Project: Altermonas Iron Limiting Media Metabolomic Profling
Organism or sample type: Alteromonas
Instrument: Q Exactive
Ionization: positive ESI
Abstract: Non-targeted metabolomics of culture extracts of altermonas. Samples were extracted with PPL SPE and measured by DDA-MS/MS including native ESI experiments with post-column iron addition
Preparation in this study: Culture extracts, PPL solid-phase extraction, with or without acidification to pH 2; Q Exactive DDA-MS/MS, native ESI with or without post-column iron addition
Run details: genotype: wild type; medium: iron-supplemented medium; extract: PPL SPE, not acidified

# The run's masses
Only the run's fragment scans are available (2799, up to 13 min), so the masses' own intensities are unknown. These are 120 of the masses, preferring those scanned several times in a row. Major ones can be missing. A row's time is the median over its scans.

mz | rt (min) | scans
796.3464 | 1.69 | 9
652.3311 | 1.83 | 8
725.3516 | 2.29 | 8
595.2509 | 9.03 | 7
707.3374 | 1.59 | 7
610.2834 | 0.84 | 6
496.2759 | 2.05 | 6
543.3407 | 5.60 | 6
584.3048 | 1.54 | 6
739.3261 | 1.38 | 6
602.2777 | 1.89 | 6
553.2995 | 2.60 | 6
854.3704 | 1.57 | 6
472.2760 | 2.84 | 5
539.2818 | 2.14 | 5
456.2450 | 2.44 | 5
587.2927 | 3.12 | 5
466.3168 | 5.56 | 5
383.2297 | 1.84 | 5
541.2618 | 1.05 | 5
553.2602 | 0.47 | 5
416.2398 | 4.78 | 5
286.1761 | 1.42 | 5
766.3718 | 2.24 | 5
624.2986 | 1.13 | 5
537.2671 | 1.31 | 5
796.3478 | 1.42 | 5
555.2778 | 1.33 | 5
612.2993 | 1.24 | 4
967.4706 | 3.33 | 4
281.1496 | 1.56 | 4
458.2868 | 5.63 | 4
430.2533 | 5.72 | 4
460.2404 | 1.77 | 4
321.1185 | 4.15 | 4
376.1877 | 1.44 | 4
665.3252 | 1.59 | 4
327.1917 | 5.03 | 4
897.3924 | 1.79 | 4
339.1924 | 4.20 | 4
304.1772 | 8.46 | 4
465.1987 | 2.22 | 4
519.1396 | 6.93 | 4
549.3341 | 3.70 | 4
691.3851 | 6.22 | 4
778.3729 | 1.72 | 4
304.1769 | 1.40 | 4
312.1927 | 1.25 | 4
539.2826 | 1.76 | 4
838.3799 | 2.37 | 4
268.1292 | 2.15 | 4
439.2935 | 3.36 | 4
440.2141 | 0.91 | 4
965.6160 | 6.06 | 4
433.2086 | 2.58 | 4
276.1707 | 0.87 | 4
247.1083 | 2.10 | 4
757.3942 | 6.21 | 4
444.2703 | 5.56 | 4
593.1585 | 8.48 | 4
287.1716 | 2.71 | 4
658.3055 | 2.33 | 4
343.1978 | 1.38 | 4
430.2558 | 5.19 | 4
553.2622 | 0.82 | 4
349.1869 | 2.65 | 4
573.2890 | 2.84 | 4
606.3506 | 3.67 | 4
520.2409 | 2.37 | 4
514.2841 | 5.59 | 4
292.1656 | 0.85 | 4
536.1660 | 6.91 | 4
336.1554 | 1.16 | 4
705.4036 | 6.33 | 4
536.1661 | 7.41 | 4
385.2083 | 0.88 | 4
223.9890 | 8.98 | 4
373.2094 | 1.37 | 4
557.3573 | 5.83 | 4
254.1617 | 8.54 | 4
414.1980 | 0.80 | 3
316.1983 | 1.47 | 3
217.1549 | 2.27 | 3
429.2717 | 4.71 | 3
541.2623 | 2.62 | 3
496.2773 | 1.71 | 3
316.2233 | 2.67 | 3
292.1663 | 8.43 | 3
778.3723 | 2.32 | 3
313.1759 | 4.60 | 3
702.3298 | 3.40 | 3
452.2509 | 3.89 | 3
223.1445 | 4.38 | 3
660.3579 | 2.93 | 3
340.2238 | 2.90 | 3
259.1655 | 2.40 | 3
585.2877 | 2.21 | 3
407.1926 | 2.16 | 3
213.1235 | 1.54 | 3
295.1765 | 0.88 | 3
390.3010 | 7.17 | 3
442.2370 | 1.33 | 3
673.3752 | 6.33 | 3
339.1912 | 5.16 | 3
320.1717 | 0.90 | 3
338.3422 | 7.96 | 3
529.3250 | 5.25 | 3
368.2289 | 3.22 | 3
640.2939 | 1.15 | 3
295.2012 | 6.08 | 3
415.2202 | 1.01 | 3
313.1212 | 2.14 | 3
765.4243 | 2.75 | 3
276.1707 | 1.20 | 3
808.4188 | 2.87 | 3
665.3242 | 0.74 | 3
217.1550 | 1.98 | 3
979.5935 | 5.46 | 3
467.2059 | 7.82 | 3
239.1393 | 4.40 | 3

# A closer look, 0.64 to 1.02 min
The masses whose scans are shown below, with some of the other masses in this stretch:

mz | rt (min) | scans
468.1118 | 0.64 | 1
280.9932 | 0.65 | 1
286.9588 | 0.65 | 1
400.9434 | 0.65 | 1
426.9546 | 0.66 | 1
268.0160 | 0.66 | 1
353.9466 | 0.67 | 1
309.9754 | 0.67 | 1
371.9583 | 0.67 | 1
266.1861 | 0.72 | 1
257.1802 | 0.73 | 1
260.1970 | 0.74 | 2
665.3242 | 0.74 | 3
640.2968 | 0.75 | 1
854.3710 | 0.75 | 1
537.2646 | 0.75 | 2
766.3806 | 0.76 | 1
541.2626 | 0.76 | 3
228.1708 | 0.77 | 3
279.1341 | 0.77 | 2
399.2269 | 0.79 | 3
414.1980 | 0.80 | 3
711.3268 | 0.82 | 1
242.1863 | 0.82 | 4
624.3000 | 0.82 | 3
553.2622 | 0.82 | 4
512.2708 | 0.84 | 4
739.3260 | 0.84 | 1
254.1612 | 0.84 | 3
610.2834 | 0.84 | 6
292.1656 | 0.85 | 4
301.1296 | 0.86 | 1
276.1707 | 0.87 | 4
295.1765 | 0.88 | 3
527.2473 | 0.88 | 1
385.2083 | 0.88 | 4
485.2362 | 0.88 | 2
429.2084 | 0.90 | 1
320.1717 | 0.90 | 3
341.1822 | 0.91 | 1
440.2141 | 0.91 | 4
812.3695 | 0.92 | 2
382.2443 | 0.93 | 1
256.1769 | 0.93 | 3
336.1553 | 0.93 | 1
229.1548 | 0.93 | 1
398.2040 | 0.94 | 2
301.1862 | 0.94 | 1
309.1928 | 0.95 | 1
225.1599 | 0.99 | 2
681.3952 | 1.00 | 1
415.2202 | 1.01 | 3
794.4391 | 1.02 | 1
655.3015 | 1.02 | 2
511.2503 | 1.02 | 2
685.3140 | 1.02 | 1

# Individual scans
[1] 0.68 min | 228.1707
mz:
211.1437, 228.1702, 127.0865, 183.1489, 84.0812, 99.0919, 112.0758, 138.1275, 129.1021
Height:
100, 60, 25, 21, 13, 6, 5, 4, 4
Likely formula C11H21N3O2 ([M+H]+, ion C11H22N3O2+).
Possible structures for C11H21N3O2 [M+H]+ (probability): 3-(4-aminobutyl)-6-propan-2-ylpiperazine-2,5-dione, CC(C)C1NC(=O)C(CCCCN)NC1=O (in silico) 18%; something else 82%
Annotated peaks: 84.0812: C5H10N+; 99.0919: C5H11N2+; 112.0758: C6H10NO+; 127.0865: C6H11N2O+; 138.1275: C9H16N+ (loss of C2H6N2O2); 183.1489: C10H19N2O+ (loss of CH3NO); 211.1437: C11H19N2O2+ (loss of NH3); 228.1702: C11H22N3O2+ (precursor)

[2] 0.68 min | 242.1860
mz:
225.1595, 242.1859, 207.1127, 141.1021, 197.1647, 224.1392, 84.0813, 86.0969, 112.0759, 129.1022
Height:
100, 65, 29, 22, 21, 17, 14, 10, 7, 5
Likely formula C12H23N3O2 ([M+H]+, ion C12H24N3O2+).
Possible structures for C12H23N3O2 [M+H]+ (probability): 3-(4-aminobutyl)-6-(2-methylpropyl)piperazine-2,5-dione, CC(C)CC1NC(=O)C(CCCCN)NC1=O 23%; 3-(4-aminobutyl)-6-[(2S)-butan-2-yl]piperazine-2,5-dione, CCC(C)C1NC(=O)C(CCCCN)NC1=O (in silico) 10%; something else 67%
Annotated peaks: 84.0813: C5H10N+; 86.0969: C5H12N+; 112.0759: C6H10NO+; 129.1022: C6H13N2O+; 141.1021: C7H13N2O+; 197.1647: C11H21N2O+ (loss of CH3NO); 225.1595: C12H21N2O2+ (loss of NH3); 242.1859: C12H24N3O2+ (precursor)

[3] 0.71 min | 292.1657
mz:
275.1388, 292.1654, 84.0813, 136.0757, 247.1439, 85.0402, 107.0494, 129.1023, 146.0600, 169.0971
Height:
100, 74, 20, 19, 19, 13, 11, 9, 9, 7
The ion is C15H22N3O3+. Likely class: Carboxylic acids and derivatives.
Annotated peaks: 84.0813: C5H10N+; 85.0402: C3H5N2O+; 107.0494: C7H7O+; 129.1023: C6H13N2O+; 136.0757: C8H10NO+; 146.0600: C9H8NO+; 169.0971: C8H13N2O2+; 247.1439: C14H19N2O2+ (loss of CH3NO); 275.1388: C15H19N2O3+ (loss of NH3); 292.1654: C15H22N3O3+ (precursor)

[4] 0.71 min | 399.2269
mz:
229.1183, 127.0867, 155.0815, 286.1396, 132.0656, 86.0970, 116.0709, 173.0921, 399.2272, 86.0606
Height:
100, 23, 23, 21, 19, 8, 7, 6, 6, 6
Likely formula C18H30N4O6 ([M+H]+, ion C18H31N4O6+). Likely class: Polypeptides.
Annotated peaks: 86.0606: C4H8NO+; 86.0970: C5H12N+; 116.0709: C5H10NO2+; 127.0867: C6H11N2O+; 132.0656: C5H10NO3+; 155.0815: C7H11N2O2+; 173.0921: C7H13N2O3+; 229.1183: C10H17N2O4+; 286.1396: C12H20N3O5+; 399.2272: C18H31N4O6+ (precursor)

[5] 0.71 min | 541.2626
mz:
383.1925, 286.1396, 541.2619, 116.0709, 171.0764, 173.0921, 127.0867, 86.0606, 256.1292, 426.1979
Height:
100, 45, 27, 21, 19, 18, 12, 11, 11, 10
Likely formula C23H36N6O9 ([M+H]+, ion C23H37N6O9+). Likely class: Polypeptides.
Annotated peaks: 86.0606: C4H8NO+; 116.0709: C5H10NO2+; 127.0867: C6H11N2O+; 171.0764: C7H11N2O3+; 173.0921: C7H13N2O3+; 256.1292: C11H18N3O4+; 286.1396: C12H20N3O5+; 383.1925: C17H27N4O6+; 426.1979: C18H28N5O7+; 541.2619: C23H37N6O9+ (precursor)

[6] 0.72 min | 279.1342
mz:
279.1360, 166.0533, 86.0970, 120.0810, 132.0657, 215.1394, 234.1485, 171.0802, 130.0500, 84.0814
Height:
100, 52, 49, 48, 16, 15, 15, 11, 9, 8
The ion is C14H19N2O4+. Another ion of the same compound would help confirm this.
Annotated peaks: 84.0814: C5H10N+; 86.0970: C5H12N+; 120.0810: C8H10N+; 130.0500: C5H8NO3+; 132.0657: C5H10NO3+; 166.0533: C11H6N2+•; 171.0802: C12H11O+; 279.1360: C14H19N2O4+ (precursor)

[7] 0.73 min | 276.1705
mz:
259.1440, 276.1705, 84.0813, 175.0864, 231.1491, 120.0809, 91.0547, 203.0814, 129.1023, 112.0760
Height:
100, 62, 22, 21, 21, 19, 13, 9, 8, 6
The ion is C15H22N3O2+. Likely class: Carboxylic acids and derivatives.
Possible structures for C15H21N3O2 [M+H]+ (probability): 3-(4-aminobutyl)-6-benzylpiperazine-2,5-dione, NCCCCC1NC(=O)C(Cc2ccccc2)NC1=O 41%; something else 59%
Annotated peaks: 84.0813: C5H10N+; 91.0547: C7H7+; 112.0760: C6H10NO+; 120.0809: C8H10N+; 129.1023: C6H13N2O+; 175.0864: C10H11N2O+; 203.0814: C11H11N2O2+ (loss of C4H11N); 231.1491: C14H19N2O+ (loss of CH3NO); 259.1440: C15H19N2O2+ (loss of NH3); 276.1705: C15H22N3O2+ (precursor)

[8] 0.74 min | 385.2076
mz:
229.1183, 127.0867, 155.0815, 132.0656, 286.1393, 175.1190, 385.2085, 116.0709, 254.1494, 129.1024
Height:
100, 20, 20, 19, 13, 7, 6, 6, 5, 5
Likely formula C17H28N4O6 ([M+H]+, ion C17H29N4O6+).
Possible structures for C17H28N4O6 [M+H]+ (probability): CC(C)C(N)C(=O)NCC(=O)N1CCCC1C(=O)N1CC(O)CC1C(=O)O (in silico) 20%; something else 80%
Annotated peaks: 116.0709: C5H10NO2+; 127.0867: C6H11N2O+; 129.1024: C6H13N2O+; 132.0656: C5H10NO3+; 155.0815: C7H11N2O2+; 175.1190: C6H15N4O2+; 229.1183: C10H17N2O4+; 254.1494: C12H20N3O3+; 286.1393: C12H20N3O5+ (loss of C5H9NO); 385.2085: C17H29N4O6+ (precursor)

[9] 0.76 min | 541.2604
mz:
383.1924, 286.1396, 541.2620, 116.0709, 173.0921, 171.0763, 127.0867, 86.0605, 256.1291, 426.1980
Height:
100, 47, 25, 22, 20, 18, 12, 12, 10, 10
Likely formula C23H36N6O9 ([M+H]+, ion C23H37N6O9+). Likely class: Polypeptides.
Annotated peaks: 86.0605: C4H8NO+; 116.0709: C5H10NO2+; 127.0867: C6H11N2O+; 171.0763: C7H11N2O3+; 173.0921: C7H13N2O3+; 256.1291: C11H18N3O4+; 286.1396: C12H20N3O5+; 383.1924: C17H27N4O6+; 426.1980: C18H28N5O7+; 541.2620: C23H37N6O9+ (precursor)

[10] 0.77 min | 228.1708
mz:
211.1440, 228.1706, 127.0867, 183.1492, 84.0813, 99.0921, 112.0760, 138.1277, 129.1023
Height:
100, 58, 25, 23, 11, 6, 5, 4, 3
The ion is C11H22N3O2+. Likely class: Carboxylic acids and derivatives.
Possible structures for C11H21N3O2 [M+H]+ (probability): 3-(4-aminobutyl)-6-propan-2-ylpiperazine-2,5-dione, CC(C)C1NC(=O)C(CCCCN)NC1=O (in silico) 10%; something else 90%
Annotated peaks: 84.0813: C5H10N+; 99.0921: C5H11N2+; 112.0760: C6H10NO+; 127.0867: C6H11N2O+; 138.1277: C9H16N+ (loss of C2H6N2O2); 183.1492: C10H19N2O+ (loss of CH3NO); 211.1440: C11H19N2O2+ (loss of NH3); 228.1706: C11H22N3O2+ (precursor)

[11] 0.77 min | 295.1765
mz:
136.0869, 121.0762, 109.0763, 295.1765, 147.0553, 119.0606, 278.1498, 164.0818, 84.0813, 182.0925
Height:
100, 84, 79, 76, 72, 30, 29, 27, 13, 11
Likely formula C14H22N4O3 ([M+H]+, ion C14H23N4O3+). Likely class: Carboxylic acids and derivatives.
Annotated peaks: 84.0813: C5H10N+; 109.0763: C6H9N2+; 119.0606: C7H7N2+; 121.0762: C7H9N2+; 136.0869: C7H10N3+; 147.0553: C8H7N2O+; 164.0818: C8H10N3O+; 182.0925: C8H12N3O2+; 278.1498: C14H20N3O3+ (loss of NH3); 295.1765: C14H23N4O3+ (precursor)

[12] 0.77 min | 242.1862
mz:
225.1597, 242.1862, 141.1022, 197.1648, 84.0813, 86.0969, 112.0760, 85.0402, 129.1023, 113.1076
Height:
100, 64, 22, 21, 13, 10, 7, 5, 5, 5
Likely formula C12H23N3O2 ([M+H]+, ion C12H24N3O2+).
Possible structures for C12H23N3O2 [M+H]+ (probability): 3-(4-aminobutyl)-6-(2-methylpropyl)piperazine-2,5-dione, CC(C)CC1NC(=O)C(CCCCN)NC1=O 24%; 3-(4-aminobutyl)-6-[(2S)-butan-2-yl]piperazine-2,5-dione, CCC(C)C1NC(=O)C(CCCCN)NC1=O (in silico) 10%; something else 66%
Annotated peaks: 84.0813: C5H10N+; 85.0402: C3H5N2O+; 86.0969: C5H12N+; 112.0760: C6H10NO+; 113.1076: C6H13N2+; 129.1023: C6H13N2O+; 141.1022: C7H13N2O+; 197.1648: C11H21N2O+ (loss of CH3NO); 225.1597: C12H21N2O2+ (loss of NH3); 242.1862: C12H24N3O2+ (precursor)

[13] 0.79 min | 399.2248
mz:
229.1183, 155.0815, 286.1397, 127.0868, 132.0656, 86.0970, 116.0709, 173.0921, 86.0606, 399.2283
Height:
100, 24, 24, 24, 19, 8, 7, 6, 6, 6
Likely formula C18H30N4O6 ([M+H]+, ion C18H31N4O6+). Likely class: Polypeptides.
Annotated peaks: 86.0606: C4H8NO+; 86.0970: C5H12N+; 116.0709: C5H10NO2+; 127.0868: C6H11N2O+; 132.0656: C5H10NO3+; 155.0815: C7H11N2O2+; 173.0921: C7H13N2O3+; 229.1183: C10H17N2O4+; 286.1397: C12H20N3O5+; 399.2283: C18H31N4O6+ (precursor)

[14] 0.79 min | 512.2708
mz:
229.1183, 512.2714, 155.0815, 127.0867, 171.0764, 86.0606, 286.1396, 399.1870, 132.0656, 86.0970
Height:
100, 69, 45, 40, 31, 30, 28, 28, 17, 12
Likely formula C23H37N5O8 ([M+H]+, ion C23H38N5O8+).
Annotated peaks: 86.0606: C4H8NO+; 86.0970: C5H12N+; 127.0867: C6H11N2O+; 132.0656: C5H10NO3+; 155.0815: C7H11N2O2+; 171.0764: C7H11N2O3+; 229.1183: C10H17N2O4+; 286.1396: C12H20N3O5+; 399.1870: C17H27N4O7+; 512.2714: C23H38N5O8+ (precursor)

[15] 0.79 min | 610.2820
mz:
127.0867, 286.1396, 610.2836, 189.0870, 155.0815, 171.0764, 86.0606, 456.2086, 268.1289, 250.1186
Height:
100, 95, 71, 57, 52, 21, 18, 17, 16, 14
[M+H]+ of C26H39N7O10; a weak lead is NCC(=O)N1CCCC1C(=O)N1CC(O)CC1C(=O)NCC(=O)N1CCCC1C(=O)N1CC(O)CC1C(=O)NCC(=O)O or something close to it.
Annotated peaks: 86.0606: C4H8NO+; 127.0867: C6H11N2O+; 155.0815: C7H11N2O2+; 171.0764: C7H11N2O3+; 189.0870: C7H13N2O4+; 250.1186: C12H16N3O3+; 268.1289: C12H18N3O4+; 286.1396: C12H20N3O5+; 456.2086: C19H30N5O8+; 610.2836: C26H40N7O10+ (precursor)

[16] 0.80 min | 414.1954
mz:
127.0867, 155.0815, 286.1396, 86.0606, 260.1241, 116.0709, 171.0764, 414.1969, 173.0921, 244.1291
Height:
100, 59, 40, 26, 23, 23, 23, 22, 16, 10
Likely formula C17H27N5O7 ([M+H]+, ion C17H28N5O7+). Likely class: Polypeptides.
Possible structures for C17H27N5O7 [M+H]+ (probability): CC(NC(=O)CNC(=O)C1CC(O)CN1C(=O)C1CCCN1C(=O)CN)C(=O)O (in silico) 14%; something else 86%
Annotated peaks: 86.0606: C4H8NO+; 116.0709: C5H10NO2+; 127.0867: C6H11N2O+; 155.0815: C7H11N2O2+; 171.0764: C7H11N2O3+; 173.0921: C7H13N2O3+; 244.1291: C10H18N3O4+; 260.1241: C10H18N3O5+; 286.1396: C12H20N3O5+; 414.1969: C17H28N5O7+ (precursor)

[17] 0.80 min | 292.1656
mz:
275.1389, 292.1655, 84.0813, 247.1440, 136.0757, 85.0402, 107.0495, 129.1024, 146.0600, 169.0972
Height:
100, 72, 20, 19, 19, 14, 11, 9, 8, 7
The ion is C15H22N3O3+. Likely class: Carboxylic acids and derivatives.
Annotated peaks: 84.0813: C5H10N+; 85.0402: C3H5N2O+; 107.0495: C7H7O+; 129.1024: C6H13N2O+; 136.0757: C8H10NO+; 146.0600: C9H8NO+; 169.0972: C8H13N2O2+; 247.1440: C14H19N2O2+ (loss of CH3NO); 275.1389: C15H19N2O3+ (loss of NH3); 292.1655: C15H22N3O3+ (precursor)

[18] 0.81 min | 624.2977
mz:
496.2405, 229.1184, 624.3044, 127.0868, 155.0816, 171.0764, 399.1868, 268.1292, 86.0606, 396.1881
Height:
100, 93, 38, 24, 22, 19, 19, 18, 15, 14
Likely formula C27H41N7O10 ([M+H]+, ion C27H42N7O10+).
Annotated peaks: 86.0606: C4H8NO+; 127.0868: C6H11N2O+; 155.0816: C7H11N2O2+; 171.0764: C7H11N2O3+; 229.1184: C10H17N2O4+; 399.1868: C17H27N4O7+; 496.2405: C22H34N5O8+; 624.3044: C27H42N7O10+ (precursor)

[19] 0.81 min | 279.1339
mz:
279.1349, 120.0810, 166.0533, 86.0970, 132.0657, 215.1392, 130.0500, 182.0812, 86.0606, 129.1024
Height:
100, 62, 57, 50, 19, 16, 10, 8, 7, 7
The ion is C14H19N2O4+. Another ion of the same compound would help confirm this.
Annotated peaks: 86.0606: C4H8NO+; 86.0970: C5H12N+; 120.0810: C8H10N+; 129.1024: C6H13N2O+; 130.0500: C5H8NO3+; 132.0657: C5H10NO3+; 166.0533: C11H6N2+•; 182.0812: C9H12NO3+ (loss of C5H7NO); 279.1349: C14H19N2O4+ (precursor)

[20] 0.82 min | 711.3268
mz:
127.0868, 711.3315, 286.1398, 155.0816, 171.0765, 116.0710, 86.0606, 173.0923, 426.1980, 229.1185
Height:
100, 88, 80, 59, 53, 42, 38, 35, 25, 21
Ion formula probably C30H47N8O12+.
Possible structures for C30H46N8O12 [M+H]+ (probability): CC(O)C(NC(=O)CNC(=O)C1CC(O)CN1C(=O)C1CCCN1C(=O)CN)C(=O)N1CC(O)CC1C(=O)NCC(=O)N1CCCC1C(=O)O (in silico) 10%; something else 90%
Annotated peaks: 86.0606: C4H8NO+; 116.0710: C5H10NO2+; 127.0868: C6H11N2O+; 155.0816: C7H11N2O2+; 171.0765: C7H11N2O3+; 173.0923: C7H13N2O3+; 229.1185: C10H17N2O4+; 711.3315: C30H47N8O12+ (precursor)

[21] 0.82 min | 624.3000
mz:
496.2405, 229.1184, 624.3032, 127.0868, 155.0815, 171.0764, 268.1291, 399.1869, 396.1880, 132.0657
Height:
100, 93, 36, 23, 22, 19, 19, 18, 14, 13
Likely formula C27H41N7O10 ([M+H]+, ion C27H42N7O10+).
Annotated peaks: 127.0868: C6H11N2O+; 132.0657: C5H10NO3+; 155.0815: C7H11N2O2+; 171.0764: C7H11N2O3+; 229.1184: C10H17N2O4+; 268.1291: C12H18N3O4+; 399.1869: C17H27N4O7+; 496.2405: C22H34N5O8+; 624.3032: C27H42N7O10+ (precursor)

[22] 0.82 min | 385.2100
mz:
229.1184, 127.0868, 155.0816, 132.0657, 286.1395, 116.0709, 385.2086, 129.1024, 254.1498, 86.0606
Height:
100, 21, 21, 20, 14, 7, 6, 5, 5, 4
Likely formula C17H28N4O6 ([M+H]+, ion C17H29N4O6+).
Possible structures for C17H28N4O6 [M+H]+ (probability): CC(C)C(N)C(=O)NCC(=O)N1CCCC1C(=O)N1CC(O)CC1C(=O)O (in silico) 20%; something else 80%
Annotated peaks: 86.0606: C4H8NO+; 116.0709: C5H10NO2+; 127.0868: C6H11N2O+; 129.1024: C6H13N2O+; 132.0657: C5H10NO3+; 155.0816: C7H11N2O2+; 229.1184: C10H17N2O4+; 254.1498: C12H20N3O3+; 286.1395: C12H20N3O5+ (loss of C5H9NO); 385.2086: C17H29N4O6+ (precursor)

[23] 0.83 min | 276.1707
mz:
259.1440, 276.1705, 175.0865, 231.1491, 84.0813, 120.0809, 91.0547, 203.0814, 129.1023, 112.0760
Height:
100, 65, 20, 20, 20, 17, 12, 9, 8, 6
The ion is C15H22N3O2+. Likely class: Carboxylic acids and derivatives.
Possible structures for C15H21N3O2 [M+H]+ (probability): 3-(4-aminobutyl)-6-benzylpiperazine-2,5-dione, NCCCCC1NC(=O)C(Cc2ccccc2)NC1=O 41%; something else 59%
Annotated peaks: 84.0813: C5H10N+; 91.0547: C7H7+; 112.0760: C6H10NO+; 120.0809: C8H10N+; 129.1023: C6H13N2O+; 175.0865: C10H11N2O+; 203.0814: C11H11N2O2+ (loss of C4H11N); 231.1491: C14H19N2O+ (loss of CH3NO); 259.1440: C15H19N2O2+ (loss of NH3); 276.1705: C15H22N3O2+ (precursor)

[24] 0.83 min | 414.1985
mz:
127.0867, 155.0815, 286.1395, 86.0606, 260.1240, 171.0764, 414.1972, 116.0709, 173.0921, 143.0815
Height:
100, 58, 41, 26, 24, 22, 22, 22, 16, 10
Likely formula C17H27N5O7 ([M+H]+, ion C17H28N5O7+).
Annotated peaks: 86.0606: C4H8NO+; 116.0709: C5H10NO2+; 127.0867: C6H11N2O+; 143.0815: C6H11N2O2+; 155.0815: C7H11N2O2+; 171.0764: C7H11N2O3+; 173.0921: C7H13N2O3+; 260.1240: C10H18N3O5+; 286.1395: C12H20N3O5+; 414.1972: C17H28N5O7+ (precursor)

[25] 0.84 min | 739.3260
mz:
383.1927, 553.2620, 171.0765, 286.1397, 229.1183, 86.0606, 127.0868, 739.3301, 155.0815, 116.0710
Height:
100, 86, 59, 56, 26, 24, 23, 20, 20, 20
Likely formula C31H46N8O13 ([M+H]+, ion C31H47N8O13+).
Annotated peaks: 86.0606: C4H8NO+; 116.0710: C5H10NO2+; 127.0868: C6H11N2O+; 155.0815: C7H11N2O2+; 171.0765: C7H11N2O3+; 229.1183: C10H17N2O4+; 739.3301: C31H47N8O13+ (precursor)

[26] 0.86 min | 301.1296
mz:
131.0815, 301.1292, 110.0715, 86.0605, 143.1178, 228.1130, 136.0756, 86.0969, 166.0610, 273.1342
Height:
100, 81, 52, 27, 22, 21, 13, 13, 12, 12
Likely formula C15H16N4O3 ([M+H]+, ion C15H17N4O3+).
Annotated peaks: 86.0605: C4H8NO+; 86.0969: C5H12N+; 110.0715: C5H8N3+; 131.0815: C5H11N2O2+; 136.0756: C8H10NO+; 166.0610: C7H8N3O2+; 228.1130: C13H14N3O+ (loss of C2H3NO2); 273.1342: C14H17N4O2+ (loss of CO); 301.1292: C15H17N4O3+ (precursor)

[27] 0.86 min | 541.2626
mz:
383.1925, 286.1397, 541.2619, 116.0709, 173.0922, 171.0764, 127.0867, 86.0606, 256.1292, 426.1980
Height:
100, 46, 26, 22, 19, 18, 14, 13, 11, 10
Likely formula C23H36N6O9 ([M+H]+, ion C23H37N6O9+). Likely class: Polypeptides.
Annotated peaks: 86.0606: C4H8NO+; 116.0709: C5H10NO2+; 127.0867: C6H11N2O+; 171.0764: C7H11N2O3+; 173.0922: C7H13N2O3+; 256.1292: C11H18N3O4+; 286.1397: C12H20N3O5+; 383.1925: C17H27N4O6+; 426.1980: C18H28N5O7+; 541.2619: C23H37N6O9+ (precursor)

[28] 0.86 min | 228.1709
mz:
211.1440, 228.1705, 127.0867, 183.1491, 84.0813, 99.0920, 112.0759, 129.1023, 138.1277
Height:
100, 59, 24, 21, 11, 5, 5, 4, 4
The ion is C11H22N3O2+.
Annotated peaks: 84.0813: C5H10N+; 99.0920: C5H11N2+; 112.0759: C6H10NO+; 127.0867: C6H11N2O+; 183.1491: C10H19N2O+ (loss of CH3NO); 211.1440: C11H19N2O2+ (loss of NH3); 228.1705: C11H22N3O2+ (precursor)

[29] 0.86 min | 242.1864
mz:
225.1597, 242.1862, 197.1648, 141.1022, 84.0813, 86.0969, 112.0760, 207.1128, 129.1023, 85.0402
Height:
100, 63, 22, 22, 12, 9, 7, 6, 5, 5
Likely formula C12H23N3O2 ([M+H]+, ion C12H24N3O2+).
Possible structures for C12H23N3O2 [M+H]+ (probability): 3-(4-aminobutyl)-6-(2-methylpropyl)piperazine-2,5-dione, CC(C)CC1NC(=O)C(CCCCN)NC1=O 23%; 3-(4-aminobutyl)-6-[(2S)-butan-2-yl]piperazine-2,5-dione, CCC(C)C1NC(=O)C(CCCCN)NC1=O (in silico) 10%; something else 67%
Annotated peaks: 84.0813: C5H10N+; 85.0402: C3H5N2O+; 86.0969: C5H12N+; 112.0760: C6H10NO+; 129.1023: C6H13N2O+; 141.1022: C7H13N2O+; 197.1648: C11H21N2O+ (loss of CH3NO); 225.1597: C12H21N2O2+ (loss of NH3); 242.1862: C12H24N3O2+ (precursor)

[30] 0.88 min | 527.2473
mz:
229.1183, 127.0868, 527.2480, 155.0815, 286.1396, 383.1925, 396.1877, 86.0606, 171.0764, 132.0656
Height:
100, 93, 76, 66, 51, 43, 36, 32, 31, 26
Likely formula C22H34N6O9 ([M+H]+, ion C22H35N6O9+). Likely class: Polypeptides.
Possible structures for C22H34N6O9 [M+H]+ (probability): NCC(=O)N1CCCC1C(=O)NC(CO)C(=O)NCC(=O)N1CCCC1C(=O)N1CC(O)CC1C(=O)O (in silico) 11%; something else 89%
Annotated peaks: 86.0606: C4H8NO+; 127.0868: C6H11N2O+; 132.0656: C5H10NO3+; 155.0815: C7H11N2O2+; 171.0764: C7H11N2O3+; 229.1183: C10H17N2O4+; 286.1396: C12H20N3O5+; 383.1925: C17H27N4O6+; 396.1877: C17H26N5O6+; 527.2480: C22H35N6O9+ (precursor)

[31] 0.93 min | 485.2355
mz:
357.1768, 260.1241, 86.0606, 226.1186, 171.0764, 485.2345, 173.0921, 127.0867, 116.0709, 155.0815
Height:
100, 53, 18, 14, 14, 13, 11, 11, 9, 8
Likely formula C20H32N6O8 ([M+H]+, ion C20H33N6O8+). Likely class: Polypeptides.
Annotated peaks: 86.0606: C4H8NO+; 116.0709: C5H10NO2+; 127.0867: C6H11N2O+; 155.0815: C7H11N2O2+; 171.0764: C7H11N2O3+; 173.0921: C7H13N2O3+; 226.1186: C10H16N3O3+; 260.1241: C10H18N3O5+; 357.1768: C15H25N4O6+; 485.2345: C20H33N6O8+ (precursor)

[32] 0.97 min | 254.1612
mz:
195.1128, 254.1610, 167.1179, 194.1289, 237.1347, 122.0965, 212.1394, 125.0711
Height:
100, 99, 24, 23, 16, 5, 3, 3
[M+H]+ of C11H19N5O2; a weak lead is Verpacamide A, NC(N)=NCCCC1NC(=O)C2CCCN2C1=O or something close to it. Likely class: Carboxylic acids and derivatives.
Annotated peaks: 122.0965: C8H12N+; 167.1179: C9H15N2O+ (loss of C2H5N3O); 194.1289: C10H16N3O+ (loss of CH4N2O); 195.1128: C10H15N2O2+ (loss of CH5N3); 237.1347: C11H17N4O2+ (loss of NH3); 254.1610: C11H20N5O2+ (precursor)

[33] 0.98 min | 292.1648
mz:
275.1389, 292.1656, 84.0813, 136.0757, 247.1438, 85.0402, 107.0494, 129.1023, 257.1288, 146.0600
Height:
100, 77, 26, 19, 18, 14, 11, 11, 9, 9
The ion is C15H22N3O3+. Likely class: Carboxylic acids and derivatives.
Annotated peaks: 84.0813: C5H10N+; 85.0402: C3H5N2O+; 107.0494: C7H7O+; 129.1023: C6H13N2O+; 136.0757: C8H10NO+; 146.0600: C9H8NO+; 247.1438: C14H19N2O2+ (loss of CH3NO); 257.1288: C15H17N2O2+ (loss of H2O + NH3); 275.1389: C15H19N2O3+ (loss of NH3); 292.1656: C15H22N3O3+ (precursor)

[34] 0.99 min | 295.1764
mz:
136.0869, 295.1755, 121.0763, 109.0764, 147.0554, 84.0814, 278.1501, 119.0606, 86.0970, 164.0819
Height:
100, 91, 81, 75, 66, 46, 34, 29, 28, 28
Likely formula C14H22N4O3 ([M+H]+, ion C14H23N4O3+). Likely class: Carboxylic acids and derivatives.
Annotated peaks: 84.0814: C5H10N+; 86.0970: C5H12N+; 109.0764: C6H9N2+; 119.0606: C7H7N2+; 121.0763: C7H9N2+; 136.0869: C7H10N3+; 147.0554: C8H7N2O+; 164.0819: C8H10N3O+; 278.1501: C14H20N3O3+ (loss of NH3); 295.1755: C14H23N4O3+ (precursor)

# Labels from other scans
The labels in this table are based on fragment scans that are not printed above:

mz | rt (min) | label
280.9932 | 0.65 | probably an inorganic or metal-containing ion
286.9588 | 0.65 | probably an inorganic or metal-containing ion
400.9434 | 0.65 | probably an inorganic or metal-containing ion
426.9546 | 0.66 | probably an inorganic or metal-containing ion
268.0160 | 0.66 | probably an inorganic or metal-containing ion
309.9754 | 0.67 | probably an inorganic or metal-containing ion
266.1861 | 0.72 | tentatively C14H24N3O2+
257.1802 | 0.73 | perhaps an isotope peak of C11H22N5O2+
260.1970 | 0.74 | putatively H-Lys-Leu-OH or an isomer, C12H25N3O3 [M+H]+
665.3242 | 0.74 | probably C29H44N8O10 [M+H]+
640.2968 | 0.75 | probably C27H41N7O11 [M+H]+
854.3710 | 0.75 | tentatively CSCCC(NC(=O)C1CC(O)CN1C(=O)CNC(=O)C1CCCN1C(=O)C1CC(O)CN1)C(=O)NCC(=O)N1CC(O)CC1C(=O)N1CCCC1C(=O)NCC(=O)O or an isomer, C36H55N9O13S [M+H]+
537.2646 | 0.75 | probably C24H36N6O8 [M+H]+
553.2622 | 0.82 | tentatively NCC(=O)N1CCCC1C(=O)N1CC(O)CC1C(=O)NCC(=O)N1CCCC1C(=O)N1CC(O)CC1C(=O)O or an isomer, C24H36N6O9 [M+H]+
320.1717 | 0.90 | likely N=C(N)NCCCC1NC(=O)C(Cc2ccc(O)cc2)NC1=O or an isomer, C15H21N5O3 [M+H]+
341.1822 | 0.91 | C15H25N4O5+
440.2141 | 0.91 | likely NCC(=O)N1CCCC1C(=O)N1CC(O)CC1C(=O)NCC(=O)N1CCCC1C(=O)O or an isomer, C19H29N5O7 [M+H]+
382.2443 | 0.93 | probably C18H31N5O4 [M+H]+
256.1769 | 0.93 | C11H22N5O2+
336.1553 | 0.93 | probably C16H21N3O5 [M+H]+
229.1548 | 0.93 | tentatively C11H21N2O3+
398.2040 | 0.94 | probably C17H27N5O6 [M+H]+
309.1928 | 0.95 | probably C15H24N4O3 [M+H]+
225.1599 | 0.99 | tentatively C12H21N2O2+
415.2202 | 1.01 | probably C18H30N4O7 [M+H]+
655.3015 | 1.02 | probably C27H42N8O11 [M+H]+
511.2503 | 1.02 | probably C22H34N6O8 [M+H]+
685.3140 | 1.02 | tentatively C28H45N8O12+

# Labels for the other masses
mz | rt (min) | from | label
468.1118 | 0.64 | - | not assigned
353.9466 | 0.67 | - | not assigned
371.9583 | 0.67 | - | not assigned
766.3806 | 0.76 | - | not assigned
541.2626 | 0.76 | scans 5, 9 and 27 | probably C23H36N6O9 [M+H]+
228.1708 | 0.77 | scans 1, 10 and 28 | probably C11H21N3O2 [M+H]+
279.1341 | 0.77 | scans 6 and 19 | probably C14H19N2O4+
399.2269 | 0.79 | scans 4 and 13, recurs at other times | probably C18H30N4O6 [M+H]+ (perhaps background, or a peak's tail)
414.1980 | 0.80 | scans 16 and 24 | probably C17H27N5O7 [M+H]+
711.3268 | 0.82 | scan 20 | tentatively C30H47N8O12+
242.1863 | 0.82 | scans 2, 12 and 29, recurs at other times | probably C12H23N3O2 [M+H]+ (perhaps background, or a peak's tail)
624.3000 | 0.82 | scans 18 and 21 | probably C27H41N7O10 [M+H]+
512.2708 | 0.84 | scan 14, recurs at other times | probably C23H37N5O8 [M+H]+ (perhaps background, or a peak's tail)
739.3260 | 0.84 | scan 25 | probably C31H46N8O13 [M+H]+
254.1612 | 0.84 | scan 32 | tentatively Verpacamide A or an isomer, C11H19N5O2 [M+H]+
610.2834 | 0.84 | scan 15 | tentatively NCC(=O)N1CCCC1C(=O)N1CC(O)CC1C(=O)NCC(=O)N1CCCC1C(=O)N1CC(O)CC1C(=O)NCC(=O)O or an isomer, C26H39N7O10 [M+H]+
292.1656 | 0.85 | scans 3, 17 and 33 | C15H22N3O3+
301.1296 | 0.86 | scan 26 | probably C15H16N4O3 [M+H]+
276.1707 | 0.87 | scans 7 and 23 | C15H22N3O2+
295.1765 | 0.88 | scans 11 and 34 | probably C14H22N4O3 [M+H]+
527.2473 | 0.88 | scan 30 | probably C22H34N6O9 [M+H]+
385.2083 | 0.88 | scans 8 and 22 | probably C17H28N4O6 [M+H]+
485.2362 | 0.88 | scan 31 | probably C20H32N6O8 [M+H]+
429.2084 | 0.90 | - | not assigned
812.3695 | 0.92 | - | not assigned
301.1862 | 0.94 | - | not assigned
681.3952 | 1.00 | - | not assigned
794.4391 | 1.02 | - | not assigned